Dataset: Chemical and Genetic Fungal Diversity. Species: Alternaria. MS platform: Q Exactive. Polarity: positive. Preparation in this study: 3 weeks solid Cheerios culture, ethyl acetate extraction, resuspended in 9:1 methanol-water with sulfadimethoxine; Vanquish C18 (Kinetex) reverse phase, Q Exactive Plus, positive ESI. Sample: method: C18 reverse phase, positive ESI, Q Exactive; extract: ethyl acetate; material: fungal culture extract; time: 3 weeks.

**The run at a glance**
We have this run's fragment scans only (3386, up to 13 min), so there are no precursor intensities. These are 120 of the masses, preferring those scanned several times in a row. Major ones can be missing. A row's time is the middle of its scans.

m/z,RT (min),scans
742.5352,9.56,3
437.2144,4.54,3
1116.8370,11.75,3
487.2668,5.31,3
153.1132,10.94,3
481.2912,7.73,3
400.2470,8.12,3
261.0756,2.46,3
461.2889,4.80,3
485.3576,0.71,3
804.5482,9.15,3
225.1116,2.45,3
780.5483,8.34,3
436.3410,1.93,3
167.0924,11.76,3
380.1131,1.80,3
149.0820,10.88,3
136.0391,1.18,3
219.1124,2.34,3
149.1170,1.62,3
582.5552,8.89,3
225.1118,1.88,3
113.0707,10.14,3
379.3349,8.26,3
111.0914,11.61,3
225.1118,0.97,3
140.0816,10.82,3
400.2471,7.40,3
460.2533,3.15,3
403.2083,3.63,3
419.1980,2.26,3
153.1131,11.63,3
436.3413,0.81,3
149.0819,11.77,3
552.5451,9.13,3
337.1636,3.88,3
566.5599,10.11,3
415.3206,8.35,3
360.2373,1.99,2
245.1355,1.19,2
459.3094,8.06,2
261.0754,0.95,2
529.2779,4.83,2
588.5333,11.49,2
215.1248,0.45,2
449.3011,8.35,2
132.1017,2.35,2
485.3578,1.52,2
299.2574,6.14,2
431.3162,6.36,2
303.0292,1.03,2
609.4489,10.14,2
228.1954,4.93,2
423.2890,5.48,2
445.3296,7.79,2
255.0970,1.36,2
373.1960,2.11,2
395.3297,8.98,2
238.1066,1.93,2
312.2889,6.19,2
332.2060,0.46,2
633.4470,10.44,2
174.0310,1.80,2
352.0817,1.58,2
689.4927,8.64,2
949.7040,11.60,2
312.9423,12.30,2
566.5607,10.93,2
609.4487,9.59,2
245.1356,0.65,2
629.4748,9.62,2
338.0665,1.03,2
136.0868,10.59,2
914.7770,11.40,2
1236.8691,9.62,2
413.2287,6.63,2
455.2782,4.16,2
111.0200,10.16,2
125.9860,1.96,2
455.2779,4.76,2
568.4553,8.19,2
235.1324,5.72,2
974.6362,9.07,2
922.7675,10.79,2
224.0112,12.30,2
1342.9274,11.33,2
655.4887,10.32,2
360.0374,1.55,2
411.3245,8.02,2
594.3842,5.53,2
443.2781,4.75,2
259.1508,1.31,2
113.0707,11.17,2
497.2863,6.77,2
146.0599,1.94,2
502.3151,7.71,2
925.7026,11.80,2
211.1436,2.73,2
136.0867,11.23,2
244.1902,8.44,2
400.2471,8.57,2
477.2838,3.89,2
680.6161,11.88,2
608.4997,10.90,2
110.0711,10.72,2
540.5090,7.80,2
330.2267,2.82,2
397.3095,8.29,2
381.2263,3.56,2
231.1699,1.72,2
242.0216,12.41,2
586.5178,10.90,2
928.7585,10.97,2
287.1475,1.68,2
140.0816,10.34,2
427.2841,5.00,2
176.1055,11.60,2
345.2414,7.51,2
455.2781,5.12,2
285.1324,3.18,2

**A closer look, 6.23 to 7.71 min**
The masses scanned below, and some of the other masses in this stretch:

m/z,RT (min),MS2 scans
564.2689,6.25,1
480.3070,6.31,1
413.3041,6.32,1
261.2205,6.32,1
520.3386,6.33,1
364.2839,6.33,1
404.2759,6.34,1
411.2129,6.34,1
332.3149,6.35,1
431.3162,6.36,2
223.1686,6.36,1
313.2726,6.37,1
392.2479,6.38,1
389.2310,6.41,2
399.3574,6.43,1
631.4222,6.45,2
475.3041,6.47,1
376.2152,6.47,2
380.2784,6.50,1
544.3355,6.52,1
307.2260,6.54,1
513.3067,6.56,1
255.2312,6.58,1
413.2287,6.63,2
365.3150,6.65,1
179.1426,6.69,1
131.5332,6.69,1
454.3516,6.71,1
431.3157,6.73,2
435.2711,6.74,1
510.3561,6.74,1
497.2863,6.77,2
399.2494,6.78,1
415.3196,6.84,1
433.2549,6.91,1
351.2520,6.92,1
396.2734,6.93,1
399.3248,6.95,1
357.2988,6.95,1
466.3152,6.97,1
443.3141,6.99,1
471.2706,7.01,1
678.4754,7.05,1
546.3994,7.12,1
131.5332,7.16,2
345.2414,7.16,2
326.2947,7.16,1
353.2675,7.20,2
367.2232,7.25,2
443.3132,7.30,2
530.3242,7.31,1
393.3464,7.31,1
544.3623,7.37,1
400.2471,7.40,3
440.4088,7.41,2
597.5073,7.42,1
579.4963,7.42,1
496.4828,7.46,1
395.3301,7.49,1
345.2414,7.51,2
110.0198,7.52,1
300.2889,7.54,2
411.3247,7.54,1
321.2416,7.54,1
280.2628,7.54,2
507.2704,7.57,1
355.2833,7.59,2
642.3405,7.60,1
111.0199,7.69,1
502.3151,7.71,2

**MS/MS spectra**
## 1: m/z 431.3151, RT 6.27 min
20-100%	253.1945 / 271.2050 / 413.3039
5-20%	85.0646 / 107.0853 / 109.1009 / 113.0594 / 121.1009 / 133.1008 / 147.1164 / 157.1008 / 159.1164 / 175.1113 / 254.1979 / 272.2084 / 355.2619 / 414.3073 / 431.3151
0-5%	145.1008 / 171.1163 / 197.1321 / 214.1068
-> Composition C27H43O4+; not identified further. Confidence 1.00. Class: Steroids and steroid derivatives.
Assigned peaks:
- 431.3151 = C27H43O4+ (precursor)
- 413.3039 = C27H41O3+ (loss of H2O)
- 355.2619 = C24H35O2+ (loss of C3H8O2)
- 271.2050 = C19H27O+ (loss of C8H16O3)
- 253.1945 = C19H25+ (loss of C8H18O4)
- 175.1113 = C12H15O+
- 171.1163 = C13H15+
- 159.1164 = C12H15+
- 157.1008 = C12H13+
- 147.1164 = C11H15+
- 145.1008 = C11H13+
- 113.0594 = C6H9O2+
- 109.1009 = C8H13+
- 107.0853 = C8H11+
- 85.0646 = C5H9O+

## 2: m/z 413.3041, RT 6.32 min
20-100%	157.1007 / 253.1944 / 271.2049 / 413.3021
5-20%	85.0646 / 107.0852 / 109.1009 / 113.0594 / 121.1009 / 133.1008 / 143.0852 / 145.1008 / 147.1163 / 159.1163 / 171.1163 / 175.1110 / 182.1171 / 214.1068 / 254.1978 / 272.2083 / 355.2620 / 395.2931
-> Composition C27H41O3+; not identified further. Confidence 0.99. Class: Steroids and steroid derivatives.
Assigned peaks:
- 413.3021 = C27H41O3+ (precursor)
- 395.2931 = C27H39O2+ (loss of H2O)
- 355.2620 = C24H35O2+ (loss of C3H6O)
- 271.2049 = C19H27O+ (loss of C8H14O2)
- 253.1944 = C19H25+ (loss of C8H16O3)
- 175.1110 = C12H15O+
- 171.1163 = C13H15+
- 159.1163 = C12H15+
- 157.1007 = C12H13+
- 147.1163 = C11H15+
- 145.1008 = C11H13+
- 143.0852 = C11H11+
- 113.0594 = C6H9O2+
- 109.1009 = C8H13+
- 107.0852 = C8H11+
- 85.0646 = C5H9O+

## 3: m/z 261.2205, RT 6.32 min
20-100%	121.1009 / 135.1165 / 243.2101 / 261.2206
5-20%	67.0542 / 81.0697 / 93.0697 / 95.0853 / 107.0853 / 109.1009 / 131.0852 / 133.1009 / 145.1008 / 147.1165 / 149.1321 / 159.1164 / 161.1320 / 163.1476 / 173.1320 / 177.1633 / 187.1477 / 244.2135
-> Composition C18H29O+; not identified further. Confidence 1.00.
Assigned peaks:
- 261.2206 = C18H29O+ (precursor)
- 243.2101 = C18H27+ (loss of H2O)
- 187.1477 = C14H19+ (loss of C4H10O)
- 177.1633 = C13H21+ (loss of C5H8O)
- 173.1320 = C13H17+ (loss of C5H12O)
- 163.1476 = C12H19+ (loss of C6H10O)
- 161.1320 = C12H17+ (loss of C6H12O)
- 159.1164 = C12H15+ (loss of C6H14O)
- 149.1321 = C11H17+ (loss of C7H12O)
- 147.1165 = C11H15+ (loss of C7H14O)
- 145.1008 = C11H13+ (loss of C7H16O)
- 135.1165 = C10H15+ (loss of C8H14O)
- 131.0852 = C10H11+ (loss of C8H18O)
- 109.1009 = C8H13+ (loss of C10H16O)
- 107.0853 = C8H11+ (loss of C10H18O)
- 95.0853 = C7H11+ (loss of C11H18O)
- 93.0697 = C7H9+ (loss of C11H20O)
- 81.0697 = C6H9+ (loss of C12H20O)
- 67.0542 = C5H7+ (loss of C13H22O)

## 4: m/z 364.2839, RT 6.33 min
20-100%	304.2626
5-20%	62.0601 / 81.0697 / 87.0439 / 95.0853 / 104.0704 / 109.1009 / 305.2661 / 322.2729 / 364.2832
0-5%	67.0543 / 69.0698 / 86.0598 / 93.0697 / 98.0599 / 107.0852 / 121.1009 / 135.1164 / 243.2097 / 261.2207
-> Composition C22H38NO3+; not identified further. Confidence 0.99.
Structure candidates for C22H37NO3 [M+H]+, most likely first:
- CCC=CCC=CCC=CCCCCCCCC(=O)NCCOC(C)=O (in silico): 0.10
- none of these: 0.90
Assigned peaks:
- 364.2832 = C22H38NO3+ (precursor)
- 322.2729 = C20H36NO2+ (loss of C2H2O)
- 304.2626 = C20H34NO+ (loss of C2H4O2)
- 109.1009 = C8H13+
- 104.0704 = C4H10NO2+
- 95.0853 = C7H11+
- 87.0439 = C4H7O2+
- 81.0697 = C6H9+
- 67.0543 = C5H7+
- 62.0601 = C2H8NO+

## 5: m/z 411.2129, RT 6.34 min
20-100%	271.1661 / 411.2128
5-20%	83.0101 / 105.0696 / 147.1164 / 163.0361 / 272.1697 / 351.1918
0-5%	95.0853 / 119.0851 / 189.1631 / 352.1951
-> C23H32NaO5+; most likely C23H32O5 as [M+Na]+. No structure assigned. Confidence 0.93.
Structure candidates for C23H32O5 [M+Na]+, most likely first:
- Tricycloalternarene b, CC(=O)OCC(C)=CCCC(C)C1=CCC2(C)OC3=C(CC12)C(=O)C(O)CC3: 0.11
- none of these: 0.89
Assigned peaks:
- 411.2128 = C23H32NaO5+ (precursor)
- 351.1918 = C21H28NaO3+ (loss of C2H4O2)
- 271.1661 = C16H24NaO2+ (loss of C7H8O3)
- 189.1631 = C14H21+
- 163.0361 = C7H8NaO3+
- 147.1164 = C11H15+
- 105.0696 = C8H9+
- 83.0101 = C2H4NaO2+

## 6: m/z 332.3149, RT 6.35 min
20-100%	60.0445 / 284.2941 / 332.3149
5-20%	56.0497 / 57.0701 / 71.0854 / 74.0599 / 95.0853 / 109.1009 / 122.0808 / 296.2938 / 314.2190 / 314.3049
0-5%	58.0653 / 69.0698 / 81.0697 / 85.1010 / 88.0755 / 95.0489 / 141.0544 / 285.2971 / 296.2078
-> Composition C19H42NO3+; not identified further. Confidence 1.00.
Assigned peaks:
- 332.3149 = C19H42NO3+ (precursor)
- 314.3049 = C19H40NO2+ (loss of H2O)
- 296.2938 = C19H38NO+ (loss of 2 H2O)
- 284.2941 = C18H38NO+ (loss of CH4O2)
- 122.0808 = C4H12NO3+
- 109.1009 = C8H13+
- 95.0853 = C7H11+
- 95.0489 = C6H7O+
- 88.0755 = C4H10NO+
- 85.1010 = C6H13+
- 81.0697 = C6H9+
- 74.0599 = C3H8NO+
- 71.0854 = C5H11+
- 69.0698 = C5H9+
- 60.0445 = C2H6NO+
- 58.0653 = C3H8N+
- 57.0701 = C4H9+
- 56.0497 = C3H6N+

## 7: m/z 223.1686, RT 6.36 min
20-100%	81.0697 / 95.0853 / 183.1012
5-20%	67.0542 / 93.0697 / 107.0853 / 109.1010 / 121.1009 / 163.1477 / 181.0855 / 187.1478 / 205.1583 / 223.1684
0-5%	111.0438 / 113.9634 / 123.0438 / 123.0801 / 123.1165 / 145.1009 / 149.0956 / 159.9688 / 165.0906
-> Composition C14H23O2+; not identified further. Possibly formed in the source. Confidence 1.00.
Assigned peaks:
- 223.1684 = C14H23O2+ (precursor)
- 205.1583 = C14H21O+ (loss of H2O)
- 187.1478 = C14H19+ (loss of 2 H2O)
- 165.0906 = C10H13O2+ (loss of C4H10)
- 163.1477 = C12H19+ (loss of C2H4O2)
- 123.0438 = C7H7O2+ (loss of C7H16)
- 111.0438 = C6H7O2+ (loss of C8H16)
- 109.1010 = C8H13+ (loss of C6H10O2)
- 107.0853 = C8H11+ (loss of C6H12O2)
- 95.0853 = C7H11+ (loss of C7H12O2)
- 93.0697 = C7H9+ (loss of C7H14O2)
- 81.0697 = C6H9+ (loss of C8H14O2)
- 67.0542 = C5H7+ (loss of C9H16O2)

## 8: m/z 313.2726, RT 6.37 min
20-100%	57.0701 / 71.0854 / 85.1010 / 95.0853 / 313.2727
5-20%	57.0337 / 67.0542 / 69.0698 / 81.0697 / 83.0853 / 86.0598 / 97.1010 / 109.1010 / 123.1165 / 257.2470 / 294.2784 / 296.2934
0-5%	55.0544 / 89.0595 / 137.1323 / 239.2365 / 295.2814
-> Composition C19H37O3+; not identified further. Confidence 1.00. Class: Glycerolipids.
Assigned peaks:
- 313.2727 = C19H37O3+ (precursor)
- 257.2470 = C16H33O2+ (loss of C3H4O)
- 239.2365 = C16H31O+ (loss of C3H6O2)
- 137.1323 = C10H17+ (loss of C9H20O3)
- 109.1010 = C8H13+
- 97.1010 = C7H13+
- 95.0853 = C7H11+
- 85.1010 = C6H13+
- 83.0853 = C6H11+
- 81.0697 = C6H9+
- 71.0854 = C5H11+
- 69.0698 = C5H9+
- 67.0542 = C5H7+
- 57.0701 = C4H9+
- 57.0337 = C3H5O+
- 55.0544 = C4H7+

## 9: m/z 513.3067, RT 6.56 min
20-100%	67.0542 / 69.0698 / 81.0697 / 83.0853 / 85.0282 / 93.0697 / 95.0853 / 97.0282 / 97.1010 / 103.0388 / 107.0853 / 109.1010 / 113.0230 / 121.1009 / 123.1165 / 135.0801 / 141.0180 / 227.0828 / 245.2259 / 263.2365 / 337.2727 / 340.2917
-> Composition C27H45O9+; not identified further. Confidence 0.93. Class: Fatty Acyls.
Assigned peaks:
- 337.2727 = C21H37O3+ (loss of C6H8O6)
- 263.2365 = C18H31O+
- 245.2259 = C18H29+
- 141.0180 = C6H5O4+
- 135.0801 = C9H11O+
- 113.0230 = C5H5O3+
- 109.1010 = C8H13+
- 107.0853 = C8H11+
- 103.0388 = C4H7O3+
- 97.1010 = C7H13+
- 97.0282 = C5H5O2+
- 95.0853 = C7H11+
- 93.0697 = C7H9+
- 85.0282 = C4H5O2+
- 83.0853 = C6H11+
- 81.0697 = C6H9+
- 69.0698 = C5H9+
- 67.0542 = C5H7+

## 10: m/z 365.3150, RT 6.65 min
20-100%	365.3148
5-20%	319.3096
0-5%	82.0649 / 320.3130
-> Composition C22H41N2O2+; not identified further. Confidence 1.00.
Assigned peaks:
- 365.3148 = C22H41N2O2+ (precursor)
- 319.3096 = C21H39N2+ (loss of CH2O2)
- 82.0649 = C5H8N+

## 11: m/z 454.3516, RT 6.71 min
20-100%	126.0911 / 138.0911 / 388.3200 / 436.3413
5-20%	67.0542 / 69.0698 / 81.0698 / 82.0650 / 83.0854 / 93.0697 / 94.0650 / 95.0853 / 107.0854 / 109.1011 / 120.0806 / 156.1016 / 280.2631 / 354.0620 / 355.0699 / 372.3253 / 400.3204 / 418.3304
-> Composition C26H48NO5+; not identified further. Confidence 0.93.
Assigned peaks:
- 436.3413 = C26H46NO4+ (loss of H2O)
- 418.3304 = C26H44NO3+ (loss of 2 H2O)
- 400.3204 = C26H42NO2+ (loss of 3 H2O)
- 388.3200 = C25H42NO2+
- 372.3253 = C25H42NO+
- 280.2631 = C18H34NO+ (loss of C8H14O4)
- 156.1016 = C8H14NO2+
- 138.0911 = C8H12NO+
- 126.0911 = C7H12NO+
- 120.0806 = C8H10N+
- 109.1011 = C8H13+
- 107.0854 = C8H11+
- 95.0853 = C7H11+
- 94.0650 = C6H8N+
- 93.0697 = C7H9+
- 83.0854 = C6H11+
- 82.0650 = C5H8N+
- 81.0698 = C6H9+
- 69.0698 = C5H9+
- 67.0542 = C5H7+

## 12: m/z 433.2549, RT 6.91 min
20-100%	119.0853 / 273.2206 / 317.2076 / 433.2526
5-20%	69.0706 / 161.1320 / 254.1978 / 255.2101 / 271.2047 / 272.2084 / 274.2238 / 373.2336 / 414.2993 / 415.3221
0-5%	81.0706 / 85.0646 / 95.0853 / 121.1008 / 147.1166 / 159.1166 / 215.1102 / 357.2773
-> C23H38NaO6+; most likely C23H38O6 as [M+Na]+. No structure assigned. Confidence 0.95.
Assigned peaks:
- 433.2526 = C23H38NaO6+ (precursor)
- 373.2336 = C21H34NaO4+ (loss of C2H4O2)
- 317.2076 = C18H30NaO3+ (loss of C5H8O3)
- 273.2206 = C19H29O+ (loss of C4H9NaO5)
- 271.2047 = C19H27O+
- 255.2101 = C19H27+
- 161.1320 = C12H17+
- 159.1166 = C12H15+
- 147.1166 = C11H15+
- 119.0853 = C9H11+
- 95.0853 = C7H11+
- 85.0646 = C5H9O+
- 81.0706 = C6H9+
- 69.0706 = C5H9+

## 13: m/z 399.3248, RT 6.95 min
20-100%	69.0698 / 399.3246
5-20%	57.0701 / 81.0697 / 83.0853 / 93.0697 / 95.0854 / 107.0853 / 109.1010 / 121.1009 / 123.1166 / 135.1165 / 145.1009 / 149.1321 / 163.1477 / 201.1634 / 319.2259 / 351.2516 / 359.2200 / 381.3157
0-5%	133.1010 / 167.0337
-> Composition C27H43O2+; not identified further. Confidence 1.00.
Assigned peaks:
- 399.3246 = C27H43O2+ (precursor)
- 381.3157 = C27H41O+ (loss of H2O)
- 201.1634 = C15H21+ (loss of C12H22O2)
- 163.1477 = C12H19+
- 149.1321 = C11H17+
- 145.1009 = C11H13+
- 135.1165 = C10H15+
- 109.1010 = C8H13+
- 107.0853 = C8H11+
- 95.0854 = C7H11+
- 93.0697 = C7H9+
- 83.0853 = C6H11+
- 81.0697 = C6H9+
- 69.0698 = C5H9+
- 57.0701 = C4H9+

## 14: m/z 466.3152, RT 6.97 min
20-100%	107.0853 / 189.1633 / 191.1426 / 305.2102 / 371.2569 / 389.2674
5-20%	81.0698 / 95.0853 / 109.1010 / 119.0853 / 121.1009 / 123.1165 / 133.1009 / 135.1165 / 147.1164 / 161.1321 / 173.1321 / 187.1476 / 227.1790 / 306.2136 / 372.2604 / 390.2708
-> C26H44NO6+; most likely C26H40O6 as [M+NH4]+. No structure assigned. Confidence 0.93.
Assigned peaks:
- 389.2674 = C24H37O4+ (loss of C2H7NO2)
- 371.2569 = C24H35O3+
- 305.2102 = C19H29O3+ (loss of C7H15NO3)
- 227.1790 = C17H23+
- 191.1426 = C13H19O+
- 189.1633 = C14H21+
- 187.1476 = C14H19+
- 173.1321 = C13H17+
- 161.1321 = C12H17+
- 147.1164 = C11H15+
- 135.1165 = C10H15+
- 119.0853 = C9H11+
- 109.1010 = C8H13+
- 107.0853 = C8H11+
- 95.0853 = C7H11+
- 81.0698 = C6H9+

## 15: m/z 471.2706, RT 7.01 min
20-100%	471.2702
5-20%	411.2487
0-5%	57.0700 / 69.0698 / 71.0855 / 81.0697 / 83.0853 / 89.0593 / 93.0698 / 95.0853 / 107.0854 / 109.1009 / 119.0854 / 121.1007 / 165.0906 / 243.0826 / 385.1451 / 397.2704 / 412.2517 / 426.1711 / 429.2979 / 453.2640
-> C26H40NaO6+; most likely C26H40O6 as [M+Na]+. No structure assigned. Confidence 0.92.
Structure candidates for C26H40O6 [M+Na]+, most likely first:
- CC(=O)OC1C(C)OC(=O)C1CCCCCCC=CCCCCCCC1=CC(C)OC1=O: 0.08
- Antrocamol LT2, COC1=C(OC)C(OC(C)=O)C(CC=C(C)CCC=C(C)CC(O)C=C(C)C)C(C)C1=O: 0.05
- none of these: 0.87
Assigned peaks:
- 471.2702 = C26H40NaO6+ (precursor)
- 411.2487 = C24H36NaO4+ (loss of C2H4O2)
- 397.2704 = C24H38NaO3+ (loss of C2H2O3)
- 243.0826 = C9H16NaO6+
- 165.0906 = C10H13O2+
- 119.0854 = C9H11+
- 109.1009 = C8H13+
- 107.0854 = C8H11+
- 95.0853 = C7H11+
- 93.0698 = C7H9+
- 83.0853 = C6H11+
- 81.0697 = C6H9+
- 71.0855 = C5H11+
- 69.0698 = C5H9+
- 57.0700 = C4H9+

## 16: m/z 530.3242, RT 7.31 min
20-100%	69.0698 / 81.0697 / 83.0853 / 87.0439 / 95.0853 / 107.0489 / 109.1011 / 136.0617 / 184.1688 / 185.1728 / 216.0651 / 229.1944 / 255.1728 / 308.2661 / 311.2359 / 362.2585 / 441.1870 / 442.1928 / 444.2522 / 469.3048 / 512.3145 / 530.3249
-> C34H44NO4+; most likely C34H43NO4 as [M+H]+. No structure assigned. A better scan would help confirm this. Confidence 0.74.
Assigned peaks:
- 530.3249 = C34H44NO4+ (precursor)
- 512.3145 = C34H42NO3+ (loss of H2O)
- 444.2522 = C29H34NO3+ (loss of C5H10O)
- 362.2585 = C26H34O+•
- 311.2359 = C22H31O+
- 229.1944 = C17H25+
- 216.0651 = C12H10NO3+
- 184.1688 = C11H22NO+
- 109.1011 = C8H13+
- 107.0489 = C7H7O+
- 95.0853 = C7H11+
- 87.0439 = C4H7O2+
- 83.0853 = C6H11+
- 81.0697 = C6H9+
- 69.0698 = C5H9+

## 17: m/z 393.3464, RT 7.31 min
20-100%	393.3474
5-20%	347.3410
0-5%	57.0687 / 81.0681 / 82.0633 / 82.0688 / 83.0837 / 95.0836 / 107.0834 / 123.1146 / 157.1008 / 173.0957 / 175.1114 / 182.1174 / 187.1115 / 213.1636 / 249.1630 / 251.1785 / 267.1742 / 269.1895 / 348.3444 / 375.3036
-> Neutral losses: CH2O2 to 347.3410. Fragments with one fitting formula: 157.1008 C12H13+. Ranked ion formulas (unconfirmed): C24H45N2O2+ 0.46.

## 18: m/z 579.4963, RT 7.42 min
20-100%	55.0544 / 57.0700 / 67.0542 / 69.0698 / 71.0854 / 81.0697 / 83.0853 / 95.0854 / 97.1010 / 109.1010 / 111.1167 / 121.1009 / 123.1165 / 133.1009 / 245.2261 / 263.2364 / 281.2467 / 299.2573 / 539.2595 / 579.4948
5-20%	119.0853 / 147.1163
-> Composition C36H67O5+; not identified further. Another ion of the same compound would help confirm this. Confidence 0.97.
Assigned peaks:
- 579.4948 = C36H67O5+ (precursor)
- 299.2573 = C18H35O3+
- 281.2467 = C18H33O2+
- 263.2364 = C18H31O+
- 245.2261 = C18H29+
- 147.1163 = C11H15+
- 119.0853 = C9H11+
- 111.1167 = C8H15+
- 109.1010 = C8H13+
- 97.1010 = C7H13+
- 95.0854 = C7H11+
- 83.0853 = C6H11+
- 81.0697 = C6H9+
- 71.0854 = C5H11+
- 69.0698 = C5H9+
- 67.0542 = C5H7+
- 57.0700 = C4H9+
- 55.0544 = C4H7+

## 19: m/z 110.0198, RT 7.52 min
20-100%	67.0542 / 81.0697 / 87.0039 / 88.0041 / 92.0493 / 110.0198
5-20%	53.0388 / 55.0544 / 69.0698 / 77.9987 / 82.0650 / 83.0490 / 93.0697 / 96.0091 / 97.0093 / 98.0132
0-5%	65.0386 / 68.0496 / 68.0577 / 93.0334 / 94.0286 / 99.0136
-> Reads as inorganic or metal-containing ion. A better scan would help confirm this. Confidence 0.89.

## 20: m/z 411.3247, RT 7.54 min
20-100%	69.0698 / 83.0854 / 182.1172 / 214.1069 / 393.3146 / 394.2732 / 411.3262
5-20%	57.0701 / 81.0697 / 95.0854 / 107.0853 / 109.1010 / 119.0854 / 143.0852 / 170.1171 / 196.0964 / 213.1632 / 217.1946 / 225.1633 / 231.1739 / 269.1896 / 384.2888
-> Composition C28H43O2+; not identified further. A better scan would help confirm this. Confidence 0.98.
Assigned peaks:
- 411.3262 = C28H43O2+ (precursor)
- 393.3146 = C28H41O+ (loss of H2O)
- 269.1896 = C19H25O+ (loss of C9H18O)
- 231.1739 = C16H23O+ (loss of C12H20O)
- 225.1633 = C17H21+ (loss of C11H22O2)
- 217.1946 = C16H25+ (loss of C12H18O2)
- 213.1632 = C16H21+ (loss of C12H22O2)
- 143.0852 = C11H11+
- 119.0854 = C9H11+
- 109.1010 = C8H13+
- 107.0853 = C8H11+
- 95.0854 = C7H11+
- 83.0854 = C6H11+
- 81.0697 = C6H9+
- 69.0698 = C5H9+
- 57.0701 = C4H9+

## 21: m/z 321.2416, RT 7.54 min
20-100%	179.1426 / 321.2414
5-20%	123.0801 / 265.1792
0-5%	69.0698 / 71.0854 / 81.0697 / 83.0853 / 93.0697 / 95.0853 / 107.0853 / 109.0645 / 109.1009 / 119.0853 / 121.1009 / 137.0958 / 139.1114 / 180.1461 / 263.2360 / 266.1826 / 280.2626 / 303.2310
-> Tentatively the lipid FA 20:4;O (C20H32O3, [M+H]+). Confidence 0.53.
Assigned peaks:
- 321.2414 = C20H33O3+ (precursor)
- 303.2310 = C20H31O2+ (loss of H2O)
- 265.1792 = C16H25O3+ (loss of C4H8)
- 263.2360 = C18H31O+ (loss of C2H2O2)
- 179.1426 = C12H19O+ (loss of C8H14O2)
- 139.1114 = C9H15O+ (loss of C11H18O2)
- 137.0958 = C9H13O+ (loss of C11H20O2)
- 123.0801 = C8H11O+ (loss of C12H22O2)
- 119.0853 = C9H11+
- 109.1009 = C8H13+
- 109.0645 = C7H9O+
- 107.0853 = C8H11+
- 95.0853 = C7H11+
- 93.0697 = C7H9+
- 83.0853 = C6H11+
- 81.0697 = C6H9+
- 71.0854 = C5H11+
- 69.0698 = C5H9+

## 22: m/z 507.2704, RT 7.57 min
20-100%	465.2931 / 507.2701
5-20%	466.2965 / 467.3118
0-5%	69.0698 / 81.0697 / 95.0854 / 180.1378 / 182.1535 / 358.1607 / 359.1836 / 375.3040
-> Composition C29H40NaO6+; not identified further. Another ion of the same compound would help confirm this.

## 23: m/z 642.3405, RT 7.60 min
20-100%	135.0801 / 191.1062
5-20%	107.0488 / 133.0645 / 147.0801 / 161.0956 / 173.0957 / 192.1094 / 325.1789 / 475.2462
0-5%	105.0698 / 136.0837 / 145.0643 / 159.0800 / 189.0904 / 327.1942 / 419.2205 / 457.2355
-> [M+NH4]+ of C39H44O7, probably CC(C)(c1ccc(OCC(O)COc2ccc(C(C)(C)c3ccc(OCC4CO4)cc3)cc2)cc1)c1ccc(OCC2CO2)cc1. Confidence 0.70. Class: Benzene and substituted derivatives.
Structure candidates for C39H44O7 [M+NH4]+, most likely first:
- CC(C)(c1ccc(OCC(O)COc2ccc(C(C)(C)c3ccc(OCC4CO4)cc3)cc2)cc1)c1ccc(OCC2CO2)cc1: 0.70
- none of these: 0.30
Assigned peaks:
- 475.2462 = C30H35O5+ (loss of C9H13NO2)
- 325.1789 = C21H25O3+
- 191.1062 = C12H15O2+
- 173.0957 = C12H13O+
- 161.0956 = C11H13O+
- 147.0801 = C10H11O+
- 135.0801 = C9H11O+
- 133.0645 = C9H9O+
- 107.0488 = C7H7O+

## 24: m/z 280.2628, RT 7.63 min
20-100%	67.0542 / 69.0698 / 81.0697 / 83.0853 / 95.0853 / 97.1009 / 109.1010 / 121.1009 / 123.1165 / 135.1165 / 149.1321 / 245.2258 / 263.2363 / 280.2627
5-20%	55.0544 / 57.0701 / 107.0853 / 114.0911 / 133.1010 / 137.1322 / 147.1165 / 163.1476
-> Tentatively the lipid FA 18:2 amide (C18H33NO, [M+H]+). Confidence 0.66.
Assigned peaks:
- 280.2627 = C18H34NO+ (precursor)
- 263.2363 = C18H31O+ (loss of NH3)
- 245.2258 = C18H29+ (loss of H2O + NH3)
- 163.1476 = C12H19+ (loss of C6H15NO)
- 149.1321 = C11H17+ (loss of C7H17NO)
- 147.1165 = C11H15+
- 137.1322 = C10H17+ (loss of C8H17NO)
- 135.1165 = C10H15+ (loss of C8H19NO)
- 114.0911 = C6H12NO+ (loss of C12H22)
- 109.1010 = C8H13+ (loss of C10H21NO)
- 107.0853 = C8H11+ (loss of C10H23NO)
- 97.1009 = C7H13+ (loss of C11H21NO)
- 95.0853 = C7H11+ (loss of C11H23NO)
- 83.0853 = C6H11+ (loss of C12H23NO)
- 81.0697 = C6H9+ (loss of C12H25NO)
- 69.0698 = C5H9+
- 67.0542 = C5H7+
- 57.0701 = C4H9+
- 55.0544 = C4H7+

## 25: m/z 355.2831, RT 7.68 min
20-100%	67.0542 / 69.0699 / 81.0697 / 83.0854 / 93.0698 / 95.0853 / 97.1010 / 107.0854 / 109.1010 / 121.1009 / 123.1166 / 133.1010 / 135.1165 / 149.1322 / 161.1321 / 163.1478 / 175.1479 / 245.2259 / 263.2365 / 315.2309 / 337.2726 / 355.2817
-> C21H39O4+; most likely C21H38O4 as [M+H]+. No structure assigned. Confidence 0.97.
Assigned peaks:
- 355.2817 = C21H39O4+ (precursor)
- 337.2726 = C21H37O3+ (loss of H2O)
- 263.2365 = C18H31O+ (loss of C3H8O3)
- 245.2259 = C18H29+
- 175.1479 = C13H19+
- 163.1478 = C12H19+ (loss of C9H20O4)
- 161.1321 = C12H17+
- 149.1322 = C11H17+
- 135.1165 = C10H15+
- 109.1010 = C8H13+
- 107.0854 = C8H11+
- 97.1010 = C7H13+
- 95.0853 = C7H11+
- 93.0698 = C7H9+
- 83.0854 = C6H11+
- 81.0697 = C6H9+
- 69.0699 = C5H9+
- 67.0542 = C5H7+

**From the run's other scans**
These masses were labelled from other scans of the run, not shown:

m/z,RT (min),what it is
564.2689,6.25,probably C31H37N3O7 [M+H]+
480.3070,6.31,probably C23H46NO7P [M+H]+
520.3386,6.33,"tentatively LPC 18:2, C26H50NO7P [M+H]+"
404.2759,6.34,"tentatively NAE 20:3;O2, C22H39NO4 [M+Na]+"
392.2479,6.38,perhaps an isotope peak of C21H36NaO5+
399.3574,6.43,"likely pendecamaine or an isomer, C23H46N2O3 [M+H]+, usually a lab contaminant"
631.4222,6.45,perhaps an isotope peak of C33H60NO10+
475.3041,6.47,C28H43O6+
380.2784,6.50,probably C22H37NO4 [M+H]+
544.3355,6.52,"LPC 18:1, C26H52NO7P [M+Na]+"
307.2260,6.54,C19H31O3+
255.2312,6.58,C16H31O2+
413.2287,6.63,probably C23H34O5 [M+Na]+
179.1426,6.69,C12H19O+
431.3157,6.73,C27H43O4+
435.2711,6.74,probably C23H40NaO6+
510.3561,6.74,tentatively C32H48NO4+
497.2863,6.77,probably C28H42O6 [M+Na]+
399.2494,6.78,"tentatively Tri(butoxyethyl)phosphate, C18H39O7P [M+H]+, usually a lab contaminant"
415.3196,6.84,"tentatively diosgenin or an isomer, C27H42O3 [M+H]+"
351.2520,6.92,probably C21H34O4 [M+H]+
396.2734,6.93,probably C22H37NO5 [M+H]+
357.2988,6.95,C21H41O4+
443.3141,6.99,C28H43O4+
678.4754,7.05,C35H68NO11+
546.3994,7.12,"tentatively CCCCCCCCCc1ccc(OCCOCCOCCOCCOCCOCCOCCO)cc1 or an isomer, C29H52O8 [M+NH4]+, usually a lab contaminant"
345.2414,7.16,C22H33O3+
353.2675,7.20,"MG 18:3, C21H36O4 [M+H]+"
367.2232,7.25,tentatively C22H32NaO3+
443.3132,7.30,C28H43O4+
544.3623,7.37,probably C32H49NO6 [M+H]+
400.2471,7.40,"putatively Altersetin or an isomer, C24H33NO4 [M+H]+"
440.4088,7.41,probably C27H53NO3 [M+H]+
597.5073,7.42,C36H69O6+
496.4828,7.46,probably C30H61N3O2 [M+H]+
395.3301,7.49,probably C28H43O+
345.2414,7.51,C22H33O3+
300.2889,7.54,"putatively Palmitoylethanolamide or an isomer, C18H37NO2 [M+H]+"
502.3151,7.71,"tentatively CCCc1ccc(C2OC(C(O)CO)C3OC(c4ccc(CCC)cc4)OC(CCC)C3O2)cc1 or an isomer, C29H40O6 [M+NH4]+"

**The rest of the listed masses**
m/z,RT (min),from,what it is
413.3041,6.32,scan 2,C27H41O3+
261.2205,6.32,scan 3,C18H29O+
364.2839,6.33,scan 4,C22H38NO3+
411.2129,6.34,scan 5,probably C23H32O5 [M+Na]+
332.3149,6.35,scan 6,C19H42NO3+
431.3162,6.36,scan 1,C27H43O4+
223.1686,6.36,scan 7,C14H23O2+
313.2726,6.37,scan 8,C19H37O3+
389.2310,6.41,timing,probably [M+H]+ of the molecule that gives 411.2129 (C23H32O5)
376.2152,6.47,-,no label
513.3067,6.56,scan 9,C27H45O9+
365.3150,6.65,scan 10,C22H41N2O2+
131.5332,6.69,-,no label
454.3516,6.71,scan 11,C26H48NO5+
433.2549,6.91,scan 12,probably C23H38O6 [M+Na]+
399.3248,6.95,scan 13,C27H43O2+
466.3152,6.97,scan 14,probably C26H40O6 [M+NH4]+
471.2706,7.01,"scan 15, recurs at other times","probably C26H40O6 [M+Na]+ (perhaps background, or a peak's tail)"
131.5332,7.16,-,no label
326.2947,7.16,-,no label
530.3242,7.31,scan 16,probably C34H43NO4 [M+H]+
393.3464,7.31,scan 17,no label
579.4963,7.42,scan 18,probably C36H67O5+
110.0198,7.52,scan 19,probably an inorganic or metal-containing ion
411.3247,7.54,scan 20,probably C28H43O2+
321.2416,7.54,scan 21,"tentatively FA 20:4;O, C20H32O3 [M+H]+"
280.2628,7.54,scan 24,"tentatively FA 18:2 amide, C18H33NO [M+H]+"
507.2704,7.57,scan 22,probably C29H40NaO6+
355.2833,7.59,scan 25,probably C21H38O4 [M+H]+
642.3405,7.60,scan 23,"likely CC(C)(c1ccc(OCC(O)COc2ccc(C(C)(C)c3ccc(OCC4CO4)cc3)cc2)cc1)c1ccc(OCC2CO2)cc1, C39H44O7 [M+NH4]+, usually a lab contaminant"
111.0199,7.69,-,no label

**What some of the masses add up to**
- At 6.34 min, 2 masses probably come from one molecule, C23H32O5: 411.2129 [M+Na]+ and 389.2310 [M+H]+.